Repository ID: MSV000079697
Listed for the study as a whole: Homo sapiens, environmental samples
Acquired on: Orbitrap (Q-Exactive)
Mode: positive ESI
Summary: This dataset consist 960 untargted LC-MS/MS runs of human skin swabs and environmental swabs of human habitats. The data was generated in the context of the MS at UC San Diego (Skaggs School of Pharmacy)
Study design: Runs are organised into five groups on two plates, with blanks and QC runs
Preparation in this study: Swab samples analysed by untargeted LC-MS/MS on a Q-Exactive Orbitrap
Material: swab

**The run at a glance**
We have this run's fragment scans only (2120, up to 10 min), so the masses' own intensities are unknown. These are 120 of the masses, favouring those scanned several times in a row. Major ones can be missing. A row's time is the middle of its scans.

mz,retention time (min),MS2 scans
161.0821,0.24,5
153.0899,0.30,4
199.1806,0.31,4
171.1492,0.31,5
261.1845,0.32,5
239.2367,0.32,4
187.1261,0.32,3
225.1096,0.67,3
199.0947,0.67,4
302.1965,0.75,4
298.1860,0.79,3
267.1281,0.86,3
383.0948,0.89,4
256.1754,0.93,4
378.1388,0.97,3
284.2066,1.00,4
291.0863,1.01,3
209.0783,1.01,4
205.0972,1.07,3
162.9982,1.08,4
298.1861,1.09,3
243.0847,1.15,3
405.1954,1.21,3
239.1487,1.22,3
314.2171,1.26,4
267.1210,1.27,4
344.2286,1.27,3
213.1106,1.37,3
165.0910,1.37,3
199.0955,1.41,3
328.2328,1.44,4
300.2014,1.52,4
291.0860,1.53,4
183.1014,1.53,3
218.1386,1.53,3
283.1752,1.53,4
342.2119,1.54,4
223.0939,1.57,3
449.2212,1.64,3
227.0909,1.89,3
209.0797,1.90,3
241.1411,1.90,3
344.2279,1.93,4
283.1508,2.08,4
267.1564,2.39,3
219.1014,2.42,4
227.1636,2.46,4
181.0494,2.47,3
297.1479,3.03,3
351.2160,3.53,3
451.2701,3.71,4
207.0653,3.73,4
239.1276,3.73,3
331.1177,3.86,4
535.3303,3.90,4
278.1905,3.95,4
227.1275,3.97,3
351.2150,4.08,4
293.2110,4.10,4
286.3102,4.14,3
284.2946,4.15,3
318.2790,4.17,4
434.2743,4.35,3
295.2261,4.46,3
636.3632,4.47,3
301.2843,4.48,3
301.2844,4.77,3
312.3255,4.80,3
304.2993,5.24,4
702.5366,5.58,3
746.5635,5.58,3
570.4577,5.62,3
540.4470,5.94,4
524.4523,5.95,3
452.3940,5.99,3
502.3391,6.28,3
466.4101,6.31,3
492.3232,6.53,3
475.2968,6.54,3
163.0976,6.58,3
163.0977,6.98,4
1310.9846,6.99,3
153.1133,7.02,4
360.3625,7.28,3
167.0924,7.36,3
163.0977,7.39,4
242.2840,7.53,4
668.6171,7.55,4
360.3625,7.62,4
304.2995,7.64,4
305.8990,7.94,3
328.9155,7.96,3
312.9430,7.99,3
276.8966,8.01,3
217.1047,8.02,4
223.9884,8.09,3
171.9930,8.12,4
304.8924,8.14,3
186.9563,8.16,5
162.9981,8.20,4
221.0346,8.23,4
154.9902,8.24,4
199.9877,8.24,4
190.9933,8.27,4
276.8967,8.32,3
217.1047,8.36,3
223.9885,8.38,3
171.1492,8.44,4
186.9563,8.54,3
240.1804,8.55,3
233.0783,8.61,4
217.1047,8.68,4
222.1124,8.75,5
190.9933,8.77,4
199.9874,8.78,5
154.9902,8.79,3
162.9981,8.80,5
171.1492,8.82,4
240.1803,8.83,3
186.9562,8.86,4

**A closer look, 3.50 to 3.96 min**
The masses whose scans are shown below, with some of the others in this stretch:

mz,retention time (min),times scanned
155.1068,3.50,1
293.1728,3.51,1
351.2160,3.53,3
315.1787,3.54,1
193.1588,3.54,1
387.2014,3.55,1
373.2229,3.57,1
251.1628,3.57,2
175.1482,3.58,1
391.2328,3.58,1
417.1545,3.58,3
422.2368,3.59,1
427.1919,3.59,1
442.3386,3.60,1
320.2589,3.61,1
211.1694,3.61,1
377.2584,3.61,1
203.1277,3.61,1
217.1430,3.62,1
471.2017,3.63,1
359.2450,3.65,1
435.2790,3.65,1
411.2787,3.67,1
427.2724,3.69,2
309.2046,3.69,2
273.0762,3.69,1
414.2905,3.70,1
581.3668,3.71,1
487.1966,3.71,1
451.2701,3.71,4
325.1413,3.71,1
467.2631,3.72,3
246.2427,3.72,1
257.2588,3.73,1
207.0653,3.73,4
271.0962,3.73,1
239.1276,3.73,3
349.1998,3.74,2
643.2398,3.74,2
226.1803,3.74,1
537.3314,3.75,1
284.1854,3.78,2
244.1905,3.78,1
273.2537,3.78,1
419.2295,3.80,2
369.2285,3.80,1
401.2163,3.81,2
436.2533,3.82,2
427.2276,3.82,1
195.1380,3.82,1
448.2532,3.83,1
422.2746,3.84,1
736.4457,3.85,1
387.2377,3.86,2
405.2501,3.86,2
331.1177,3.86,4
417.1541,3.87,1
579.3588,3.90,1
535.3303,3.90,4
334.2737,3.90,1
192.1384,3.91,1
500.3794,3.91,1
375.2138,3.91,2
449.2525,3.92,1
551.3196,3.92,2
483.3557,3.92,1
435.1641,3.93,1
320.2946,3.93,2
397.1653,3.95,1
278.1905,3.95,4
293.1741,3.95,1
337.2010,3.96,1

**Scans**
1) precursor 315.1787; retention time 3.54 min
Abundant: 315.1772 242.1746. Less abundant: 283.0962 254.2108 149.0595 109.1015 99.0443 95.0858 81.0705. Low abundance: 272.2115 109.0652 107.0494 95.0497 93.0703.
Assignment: Best ion formula, uncertain: C14H28NaO6+. Another ion of the same compound would help confirm this.

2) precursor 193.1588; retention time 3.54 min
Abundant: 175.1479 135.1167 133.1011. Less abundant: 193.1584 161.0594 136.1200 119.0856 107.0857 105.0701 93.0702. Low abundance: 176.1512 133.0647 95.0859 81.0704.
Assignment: Likely formula C13H20O ([M+H]+, ion C13H21O+). (p = 0.80).
Assigned peaks: 81.0704 C6H9+ | 93.0702 C7H9+ | 95.0859 C7H11+ loss of C6H10O | 105.0701 C8H9+ loss of C5H12O | 107.0857 C8H11+ loss of C5H10O | 119.0856 C9H11+ loss of C4H10O | 135.1167 C10H15+ loss of C3H6O | 175.1479 C13H19+ loss of H2O | 193.1584 C13H21O+ precursor
Candidates for C13H20O [M+H]+, with the chance of each: 10% Ionone, CC(=O)C=CC1C(C)=CCCC1(C)C | 5% 1-(3-methyl-6-prop-1-en-2-ylcyclohex-2-en-1-yl)propan-2-one, C=C(C)C1CCC(C)=CC1CC(C)=O | 4% pseudoionone, CC(=O)C=CC=C(C)CCC=C(C)C | 81% something else

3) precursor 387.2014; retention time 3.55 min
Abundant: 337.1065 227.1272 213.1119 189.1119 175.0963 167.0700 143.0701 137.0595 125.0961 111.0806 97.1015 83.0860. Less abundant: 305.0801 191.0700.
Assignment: Ranked ion formulas (unconfirmed): C19H31O8+ 0.65. Assuming C19H31O8+: peaks explained: 227.1272 C12H19O4+, 213.1119 C11H17O4+, 191.0700 C11H11O3+, 189.1119 C9H17O4+, 175.0963 C8H15O4+, 167.0700 C9H11O3+, 143.0701 C7H11O3+, 137.0595 C8H9O2+, 125.0961 C8H13O+, 111.0806 C7H11O+, 97.1015 C7H13+, 83.0860 C6H11+. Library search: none.

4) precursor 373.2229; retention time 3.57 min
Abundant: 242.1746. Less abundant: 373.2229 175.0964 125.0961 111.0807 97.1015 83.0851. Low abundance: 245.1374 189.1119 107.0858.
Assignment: Best ion formula, uncertain: C19H33O7+. This scan alone may not settle the call.

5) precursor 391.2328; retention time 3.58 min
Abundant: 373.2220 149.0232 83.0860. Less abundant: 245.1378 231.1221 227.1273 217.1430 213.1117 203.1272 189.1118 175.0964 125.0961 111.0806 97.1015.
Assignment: Best ion formula, uncertain: C19H35O8+.
Assigned peaks: 83.0860 C6H11+ | 97.1015 C7H13+ | 111.0806 C7H11O+ | 125.0961 C8H13O+ | 149.0232 C8H5O3+ | 175.0964 C8H15O4+ | 189.1118 C9H17O4+ | 203.1272 C10H19O4+ | 213.1117 C11H17O4+ | 217.1430 C11H21O4+ | 227.1273 C12H19O4+ | 231.1221 C11H19O5+ | 245.1378 C12H21O5+ | 373.2220 C19H33O7+ loss of H2O

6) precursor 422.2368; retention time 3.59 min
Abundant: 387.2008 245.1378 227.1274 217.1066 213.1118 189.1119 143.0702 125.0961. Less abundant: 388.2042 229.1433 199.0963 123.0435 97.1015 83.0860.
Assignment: Best ion formula, uncertain: C19H36NO9+.
Assigned peaks: 83.0860 C6H11+ | 97.1015 C7H13+ | 123.0435 C7H7O2+ | 125.0961 C8H13O+ | 143.0702 C7H11O3+ | 189.1119 C9H17O4+ | 199.0963 C10H15O4+ | 213.1118 C11H17O4+ | 217.1066 C10H17O5+ | 227.1274 C12H19O4+ | 229.1433 C12H21O4+ | 245.1378 C12H21O5+ | 387.2008 C19H31O8+ loss of H2O + NH3

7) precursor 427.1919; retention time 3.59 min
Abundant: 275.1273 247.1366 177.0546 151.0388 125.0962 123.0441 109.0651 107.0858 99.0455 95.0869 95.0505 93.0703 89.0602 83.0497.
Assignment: Low-mass fragments fit 125.0962 C8H13O+, 123.0441 C7H7O2+, 109.0651 C7H9O+, 107.0858 C8H11+, 93.0703 C7H9+, 89.0602 C4H9O2+, 83.0497 C5H7O+. No confident formula. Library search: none.

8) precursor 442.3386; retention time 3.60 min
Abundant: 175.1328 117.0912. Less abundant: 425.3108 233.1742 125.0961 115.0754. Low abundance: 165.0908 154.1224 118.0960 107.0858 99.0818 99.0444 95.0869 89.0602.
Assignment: [M+NH4]+ of C21H44O8; probably PPG (7), CC(O)COC(C)COC(C)COC(C)COC(C)COC(C)COC(C)CO or a near isomer. (p = 0.81). Likely class: Organooxygen compounds.
Assigned peaks: 89.0602 C4H9O2+ | 99.0444 C5H7O2+ | 107.0858 C8H11+ | 115.0754 C6H11O2+ | 117.0912 C6H13O2+ | 125.0961 C8H13O+ | 154.1224 C9H16NO+ | 165.0908 C10H13O2+ | 175.1328 C9H19O3+ | 233.1742 C12H25O4+ | 425.3108 C21H45O8+ loss of NH3
Candidates for C21H44O8 [M+NH4]+, with the chance of each: 44% PPG (7), CC(O)COC(C)COC(C)COC(C)COC(C)COC(C)COC(C)CO | 10% OCCCOCCCOCCCOCCCOCCCOCCCOCCCO | 7% CC(O)COCC(C)OCC(C)OCC(C)OCC(C)OCC(C)OCC(C)O | 39% something else

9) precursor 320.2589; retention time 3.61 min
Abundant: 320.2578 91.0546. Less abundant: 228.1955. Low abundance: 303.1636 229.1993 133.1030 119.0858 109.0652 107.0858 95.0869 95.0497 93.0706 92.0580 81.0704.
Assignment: Likely formula C20H34NO2 ([M]+, ion C20H34NO2+). (p = 0.93).
Assigned peaks: 81.0704 C6H9+ | 91.0546 C7H7+ | 93.0706 C7H9+ | 95.0497 C6H7O+ | 107.0858 C8H11+ | 109.0652 C7H9O+ | 119.0858 C9H11+ | 228.1955 C13H26NO2+ loss of C7H8 | 320.2578 C20H34NO2+ precursor
Candidates for C20H34NO2 [M]+, with the chance of each: 21% C[N+](C)(CCCCCCCCCCC(=O)O)Cc1ccccc1 (in silico) | 79% something else

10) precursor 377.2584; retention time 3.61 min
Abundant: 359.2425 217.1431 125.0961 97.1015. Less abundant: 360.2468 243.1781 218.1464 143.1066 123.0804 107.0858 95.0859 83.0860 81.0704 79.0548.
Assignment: Low-mass fragments fit 125.0961 C8H13O+, 107.0858 C8H11+, 97.1015 C7H13+, 95.0859 C7H11+, 83.0860 C6H11+, 81.0704 C6H9+, 79.0548 C6H7+. No confident formula. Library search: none.

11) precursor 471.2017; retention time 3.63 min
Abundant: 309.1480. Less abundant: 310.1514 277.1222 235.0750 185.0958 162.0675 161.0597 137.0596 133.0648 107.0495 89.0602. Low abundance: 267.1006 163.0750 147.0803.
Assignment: Best ion formula, uncertain: C26H31O8+. (p = 0.75).
Assigned peaks: 89.0602 C4H9O2+ | 107.0495 C7H7O+ | 133.0648 C9H9O+ | 137.0596 C8H9O2+ | 147.0803 C10H11O+ | 161.0597 C10H9O2+ | 162.0675 C10H10O2+• | 163.0750 C10H11O2+ | 185.0958 C13H13O+ | 235.0750 C16H11O2+ | 267.1006 C17H15O3+ | 277.1222 C19H17O2+ | 309.1480 C20H21O3+

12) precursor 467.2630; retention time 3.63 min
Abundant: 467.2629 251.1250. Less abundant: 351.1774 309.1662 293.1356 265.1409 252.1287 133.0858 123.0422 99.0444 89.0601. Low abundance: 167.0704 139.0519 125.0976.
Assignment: Best ion formula, uncertain: C25H39O8+. This scan alone may not settle the call. Much of the strong signal is not assigned to this ion.

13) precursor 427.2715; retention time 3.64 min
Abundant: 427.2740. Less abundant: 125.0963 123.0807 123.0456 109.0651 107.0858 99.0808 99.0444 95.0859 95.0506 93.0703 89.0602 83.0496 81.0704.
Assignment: Low-mass fragments fit 125.0963 C8H13O+, 123.0807 C8H11O+, 109.0651 C7H9O+, 107.0858 C8H11+, 99.0808 C6H11O+, 99.0444 C5H7O2+, 95.0859 C7H11+, 93.0703 C7H9+, 89.0602 C4H9O2+, 83.0496 C5H7O+, 81.0704 C6H9+. No confident formula. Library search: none.

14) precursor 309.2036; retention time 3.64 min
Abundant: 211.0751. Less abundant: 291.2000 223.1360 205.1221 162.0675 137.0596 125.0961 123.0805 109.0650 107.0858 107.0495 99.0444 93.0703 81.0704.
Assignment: Likely formula C18H28O4 ([M+H]+, ion C18H29O4+). (p = 0.82).
Assigned peaks: 81.0704 C6H9+ | 93.0703 C7H9+ | 99.0444 C5H7O2+ | 107.0495 C7H7O+ | 107.0858 C8H11+ | 109.0650 C7H9O+ | 123.0805 C8H11O+ | 125.0961 C8H13O+ | 137.0596 C8H9O2+ | 162.0675 C10H10O2+• | 205.1221 C13H17O2+

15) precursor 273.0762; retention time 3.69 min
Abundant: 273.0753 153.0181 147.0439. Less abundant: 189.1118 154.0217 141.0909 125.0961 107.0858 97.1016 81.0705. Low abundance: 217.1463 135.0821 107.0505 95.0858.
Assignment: Composition C15H13O5+; not identified further. (p = 1.00).
Assigned peaks: 147.0439 C9H7O2+ | 153.0181 C7H5O4+ | 273.0753 C15H13O5+ precursor
Candidates for C15H12O5 [M+H]+, with the chance of each: 7% Naringenin chalcone, O=C(C=Cc1ccc(O)cc1)c1c(O)cc(O)cc1O | 5% naringenin, O=C1CC(c2ccc(O)cc2)Oc2cc(O)cc(O)c21 | 88% something else

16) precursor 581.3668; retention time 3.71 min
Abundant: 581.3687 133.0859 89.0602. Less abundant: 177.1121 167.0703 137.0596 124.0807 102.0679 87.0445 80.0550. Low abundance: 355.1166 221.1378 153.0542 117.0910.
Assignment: Ranked ion formulas (unconfirmed): C32H53O9+ 0.87. Top candidate: [M+H]+ of C32H52O9. Assuming C32H53O9+: peaks explained: 167.0703 C9H11O3+, 153.0542 C8H9O3+, 137.0596 C8H9O2+, 117.0910 C6H13O2+, 87.0445 C4H7O2+. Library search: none.

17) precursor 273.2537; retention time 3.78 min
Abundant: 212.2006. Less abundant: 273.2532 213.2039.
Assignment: Composition C15H33N2O2+; not identified further. (p = 0.99).
Assigned peaks: 212.2006 C13H26NO+ loss of C2H7NO | 273.2532 C15H33N2O2+ precursor

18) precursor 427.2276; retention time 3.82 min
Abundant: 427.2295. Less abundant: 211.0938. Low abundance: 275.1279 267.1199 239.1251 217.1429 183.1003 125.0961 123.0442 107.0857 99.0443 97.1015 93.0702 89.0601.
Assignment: Best ion formula, uncertain: C20H36NaO8+.
Assigned peaks: 89.0601 C4H9O2+ | 93.0702 C7H9+ | 97.1015 C7H13+ | 99.0443 C5H7O2+ | 107.0857 C8H11+ | 123.0442 C7H7O2+ | 125.0961 C8H13O+ | 211.0938 C9H16NaO4+ | 217.1429 C11H21O4+ | 239.1251 C11H20NaO4+ | 267.1199 C12H20NaO5+ | 427.2295 C20H36NaO8+ precursor

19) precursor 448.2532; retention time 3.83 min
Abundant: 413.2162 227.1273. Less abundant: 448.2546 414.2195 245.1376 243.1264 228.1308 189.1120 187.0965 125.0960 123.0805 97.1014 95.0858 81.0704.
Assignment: Best ion formula, uncertain: C21H38NO9+.
Assigned peaks: 81.0704 C6H9+ | 95.0858 C7H11+ | 97.1014 C7H13+ | 123.0805 C8H11O+ | 125.0960 C8H13O+ | 187.0965 C9H15O4+ | 189.1120 C9H17O4+ | 227.1273 C12H19O4+ | 243.1264 C15H17NO2+• | 245.1376 C12H21O5+ | 413.2162 C21H33O8+ loss of H2O + NH3 | 448.2546 C21H38NO9+ precursor

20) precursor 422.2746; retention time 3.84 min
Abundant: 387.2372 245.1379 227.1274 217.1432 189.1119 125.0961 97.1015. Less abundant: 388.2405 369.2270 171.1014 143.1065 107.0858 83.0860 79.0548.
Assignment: Best ion formula, uncertain: C20H40NO8+.
Assigned peaks: 79.0548 C6H7+ | 83.0860 C6H11+ | 97.1015 C7H13+ | 107.0858 C8H11+ | 125.0961 C8H13O+ | 143.1065 C8H15O2+ | 171.1014 C9H15O3+ | 189.1119 C9H17O4+ | 217.1432 C11H21O4+ | 227.1274 C12H19O4+ | 245.1379 C12H21O5+ | 369.2270 C20H33O6+ loss of 2 H2O + NH3 | 387.2372 C20H35O7+ loss of H2O + NH3

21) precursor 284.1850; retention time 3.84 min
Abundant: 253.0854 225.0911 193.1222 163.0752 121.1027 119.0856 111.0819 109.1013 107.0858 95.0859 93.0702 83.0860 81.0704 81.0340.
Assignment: Composition C15H26NO4+; not identified further.

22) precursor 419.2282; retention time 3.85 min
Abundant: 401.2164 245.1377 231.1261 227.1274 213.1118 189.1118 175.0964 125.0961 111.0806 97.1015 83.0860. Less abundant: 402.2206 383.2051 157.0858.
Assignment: Best ion formula, uncertain: C20H35O9+.
Assigned peaks: 83.0860 C6H11+ | 97.1015 C7H13+ | 111.0806 C7H11O+ | 125.0961 C8H13O+ | 157.0858 C8H13O3+ | 175.0964 C8H15O4+ | 189.1118 C9H17O4+ | 213.1118 C11H17O4+ | 227.1274 C12H19O4+ | 245.1377 C12H21O5+ | 383.2051 C20H31O7+ loss of 2 H2O | 401.2164 C20H33O8+ loss of H2O

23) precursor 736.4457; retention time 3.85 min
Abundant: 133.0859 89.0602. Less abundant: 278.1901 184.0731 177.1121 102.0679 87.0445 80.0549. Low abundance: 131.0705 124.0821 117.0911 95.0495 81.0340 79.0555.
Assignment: Low-mass fragments fit 131.0705 C6H11O3+, 117.0911 C6H13O2+, 89.0602 C4H9O2+, 87.0445 C4H7O2+, 81.0340 C5H5O+. Ranked ion formulas (unconfirmed): C36H66NO14+ 0.28. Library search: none.

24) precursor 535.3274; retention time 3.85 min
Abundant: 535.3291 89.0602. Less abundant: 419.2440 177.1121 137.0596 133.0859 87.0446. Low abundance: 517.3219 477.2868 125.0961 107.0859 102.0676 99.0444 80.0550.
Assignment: Ranked ion formulas (unconfirmed): C30H47O8+ 0.61. Assuming C30H47O8+: assigned product ions: 477.2868 C27H41O7+, 419.2440 C24H35O6+, 137.0596 C8H9O2+, 125.0961 C8H13O+, 107.0859 C8H11+, 99.0444 C5H7O2+, 87.0446 C4H7O2+. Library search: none.

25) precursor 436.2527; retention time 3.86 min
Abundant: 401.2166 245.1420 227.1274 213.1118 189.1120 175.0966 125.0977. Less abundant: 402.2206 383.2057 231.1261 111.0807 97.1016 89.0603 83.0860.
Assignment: Best ion formula, uncertain: C20H38NO9+. (p = 0.85).
Assigned peaks: 83.0860 C6H11+ | 89.0603 C4H9O2+ | 97.1016 C7H13+ | 111.0807 C7H11O+ | 175.0966 C8H15O4+ | 189.1120 C9H17O4+ | 213.1118 C11H17O4+ | 227.1274 C12H19O4+ | 231.1261 C14H17NO2+• | 383.2057 C20H31O7+ loss of 2 H2O + NH3 | 401.2166 C20H33O8+ loss of H2O + NH3

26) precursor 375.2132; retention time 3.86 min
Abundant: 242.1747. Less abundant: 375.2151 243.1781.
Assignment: Best ion formula, uncertain: C20H32NaO5+. Another ion of the same compound would help confirm this. Much of the strong signal is not assigned to this ion.

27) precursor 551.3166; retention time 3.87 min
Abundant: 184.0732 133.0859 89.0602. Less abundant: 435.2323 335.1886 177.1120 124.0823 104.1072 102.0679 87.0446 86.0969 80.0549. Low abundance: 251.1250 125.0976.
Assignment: Low-mass fragments fit 104.1072 C5H14NO+, 89.0602 C4H9O2+, 87.0446 C4H7O2+, 86.0969 C5H12N+. No confident formula. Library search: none.

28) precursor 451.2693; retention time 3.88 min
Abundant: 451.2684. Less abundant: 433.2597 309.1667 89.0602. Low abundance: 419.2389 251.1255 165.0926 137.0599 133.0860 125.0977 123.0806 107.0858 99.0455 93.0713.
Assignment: Precursor loses H2O to 433.2597. Low-mass fragments fit 123.0806 C8H11O+, 107.0858 C8H11+, 89.0602 C4H9O2+. No confident formula. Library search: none.

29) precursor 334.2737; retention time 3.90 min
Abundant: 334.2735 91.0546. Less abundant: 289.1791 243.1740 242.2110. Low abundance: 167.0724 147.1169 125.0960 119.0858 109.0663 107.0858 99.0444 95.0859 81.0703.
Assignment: Likely formula C21H36NO2 ([M]+, ion C21H36NO2+). (p = 0.84).
Assigned peaks: 81.0703 C6H9+ | 91.0546 C7H7+ | 95.0859 C7H11+ | 99.0444 C5H7O2+ | 107.0858 C8H11+ | 119.0858 C9H11+ | 125.0960 C8H13O+ | 147.1169 C11H15+ | 242.2110 C14H28NO2+ loss of C7H8 | 334.2735 C21H36NO2+ precursor
Candidates for C21H36NO2 [M]+, with the chance of each: 21% C[N+](C)(CCCCCCCCCCCC(=O)O)Cc1ccccc1 (in silico) | 79% something else

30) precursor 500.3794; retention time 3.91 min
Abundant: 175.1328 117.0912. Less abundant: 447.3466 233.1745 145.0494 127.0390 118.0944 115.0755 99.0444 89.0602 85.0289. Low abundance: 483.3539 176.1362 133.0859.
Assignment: Likely PPG (8), CC(O)COC(C)COC(C)COC(C)COC(C)COC(C)COC(C)COC(C)CO (C24H50O9, [M+NH4]+). (p = 0.71). Likely class: Organooxygen compounds.
Assigned peaks: 85.0289 C4H5O2+ | 89.0602 C4H9O2+ (*COC(C)CO) | 99.0444 C5H7O2+ | 115.0755 C6H11O2+ | 117.0912 C6H13O2+ | 127.0390 C6H7O3+ | 145.0494 C6H9O4+ | 175.1328 C9H19O3+ | 233.1745 C12H25O4+ | 483.3539 C24H51O9+ loss of NH3
Candidates for C24H50O9 [M+NH4]+, with the chance of each: 71% PPG (8), CC(O)COC(C)COC(C)COC(C)COC(C)COC(C)COC(C)COC(C)CO | 5% OCCCOCCCOCCCOCCCOCCCOCCCOCCCOCCCO | 4% CC(O)COC(C)COC(C)COC(C)COCC(C)OCC(C)OCC(C)OCC(C)O | 20% something else

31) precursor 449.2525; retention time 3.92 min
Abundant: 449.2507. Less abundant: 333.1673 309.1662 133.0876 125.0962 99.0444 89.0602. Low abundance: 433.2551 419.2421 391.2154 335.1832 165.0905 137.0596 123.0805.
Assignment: Best ion formula, uncertain: C23H38NaO7+. This scan alone may not settle the call. (p = 0.73).
Assigned peaks: 89.0602 C4H9O2+ | 99.0444 C5H7O2+ | 123.0805 C8H11O+ | 125.0962 C8H13O+ | 137.0596 C8H9O2+ | 165.0905 C10H13O2+ | 309.1662 C15H26NaO5+ | 333.1673 C17H26NaO5+ | 335.1832 C17H28NaO5+ | 419.2421 C22H36NaO6+ loss of CH2O | 449.2507 C23H38NaO7+ precursor

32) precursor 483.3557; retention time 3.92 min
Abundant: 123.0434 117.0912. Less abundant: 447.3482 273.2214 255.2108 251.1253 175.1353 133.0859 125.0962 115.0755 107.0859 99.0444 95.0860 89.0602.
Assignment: Low-mass fragments fit 125.0962 C8H13O+, 117.0912 C6H13O2+, 115.0755 C6H11O2+, 107.0859 C8H11+, 99.0444 C5H7O2+, 95.0860 C7H11+, 89.0602 C4H9O2+. Ranked ion formulas (unconfirmed): C23H52N2O6P+ 0.09. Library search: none.

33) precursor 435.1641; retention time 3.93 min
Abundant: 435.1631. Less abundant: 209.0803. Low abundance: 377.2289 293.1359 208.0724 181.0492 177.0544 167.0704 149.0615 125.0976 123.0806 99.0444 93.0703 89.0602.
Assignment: Best ion formula, uncertain: C22H27O9+. Another ion of the same compound would help confirm this. (p = 0.58).
Assigned peaks: 89.0602 C4H9O2+ | 93.0703 C7H9+ | 99.0444 C5H7O2+ | 123.0806 C8H11O+ | 167.0704 C9H11O3+ | 177.0544 C10H9O3+ | 181.0492 C9H9O4+ | 208.0724 C11H12O4+• | 209.0803 C11H13O4+ | 435.1631 C22H27O9+ precursor

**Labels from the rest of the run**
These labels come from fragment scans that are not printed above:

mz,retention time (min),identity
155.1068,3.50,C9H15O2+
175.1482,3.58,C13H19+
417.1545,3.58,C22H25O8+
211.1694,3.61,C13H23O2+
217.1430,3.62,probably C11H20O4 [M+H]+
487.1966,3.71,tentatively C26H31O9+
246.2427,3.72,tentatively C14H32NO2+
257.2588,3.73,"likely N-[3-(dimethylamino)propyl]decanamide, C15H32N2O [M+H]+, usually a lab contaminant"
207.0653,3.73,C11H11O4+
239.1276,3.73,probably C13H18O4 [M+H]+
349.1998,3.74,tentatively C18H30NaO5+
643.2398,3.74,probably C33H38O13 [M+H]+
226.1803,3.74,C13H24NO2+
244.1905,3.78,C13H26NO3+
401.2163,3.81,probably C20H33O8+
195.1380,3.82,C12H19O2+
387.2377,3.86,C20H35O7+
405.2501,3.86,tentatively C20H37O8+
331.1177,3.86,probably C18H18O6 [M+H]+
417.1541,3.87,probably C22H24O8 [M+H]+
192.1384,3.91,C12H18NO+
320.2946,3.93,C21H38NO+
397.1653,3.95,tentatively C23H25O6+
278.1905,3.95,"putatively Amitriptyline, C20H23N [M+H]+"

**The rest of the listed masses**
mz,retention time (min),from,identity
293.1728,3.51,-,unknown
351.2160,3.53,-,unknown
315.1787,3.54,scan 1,tentatively C14H28NaO6+
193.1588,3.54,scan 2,probably C13H20O [M+H]+
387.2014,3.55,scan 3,unknown
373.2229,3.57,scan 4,tentatively C19H33O7+
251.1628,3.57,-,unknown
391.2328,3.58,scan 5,tentatively C19H35O8+
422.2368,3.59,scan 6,tentatively C19H36NO9+
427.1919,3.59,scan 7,unknown
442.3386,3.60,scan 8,"likely PPG (7) or an isomer, C21H44O8 [M+NH4]+, usually a lab contaminant"
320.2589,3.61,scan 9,probably C20H34NO2 [M]+
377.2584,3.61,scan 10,unknown
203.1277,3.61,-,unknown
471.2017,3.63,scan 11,tentatively C26H31O8+
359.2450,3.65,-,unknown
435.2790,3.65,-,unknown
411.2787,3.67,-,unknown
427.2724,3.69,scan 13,unknown
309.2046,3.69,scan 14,probably C18H28O4 [M+H]+
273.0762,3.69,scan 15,C15H13O5+
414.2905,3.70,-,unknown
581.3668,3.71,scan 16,unknown
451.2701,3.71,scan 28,unknown
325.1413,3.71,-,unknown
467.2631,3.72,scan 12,tentatively C25H39O8+ (the spectrum may be mixed)
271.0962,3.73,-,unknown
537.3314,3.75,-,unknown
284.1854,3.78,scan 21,probably C15H26NO4+
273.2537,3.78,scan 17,C15H33N2O2+
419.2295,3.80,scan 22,tentatively C20H35O9+
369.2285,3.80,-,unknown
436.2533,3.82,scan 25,tentatively C20H38NO9+
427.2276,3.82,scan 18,tentatively C20H36NaO8+
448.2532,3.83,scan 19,tentatively C21H38NO9+
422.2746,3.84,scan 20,tentatively C20H40NO8+
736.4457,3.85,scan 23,unknown
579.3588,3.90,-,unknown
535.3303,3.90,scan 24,unknown
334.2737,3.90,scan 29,probably C21H36NO2 [M]+
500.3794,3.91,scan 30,"likely PPG (8), C24H50O9 [M+NH4]+, usually a lab contaminant"
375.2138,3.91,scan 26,tentatively C20H32NaO5+ (the spectrum may be mixed)
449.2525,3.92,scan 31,tentatively C23H38NaO7+
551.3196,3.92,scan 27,unknown
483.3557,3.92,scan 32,unknown
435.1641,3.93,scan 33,tentatively C22H27O9+
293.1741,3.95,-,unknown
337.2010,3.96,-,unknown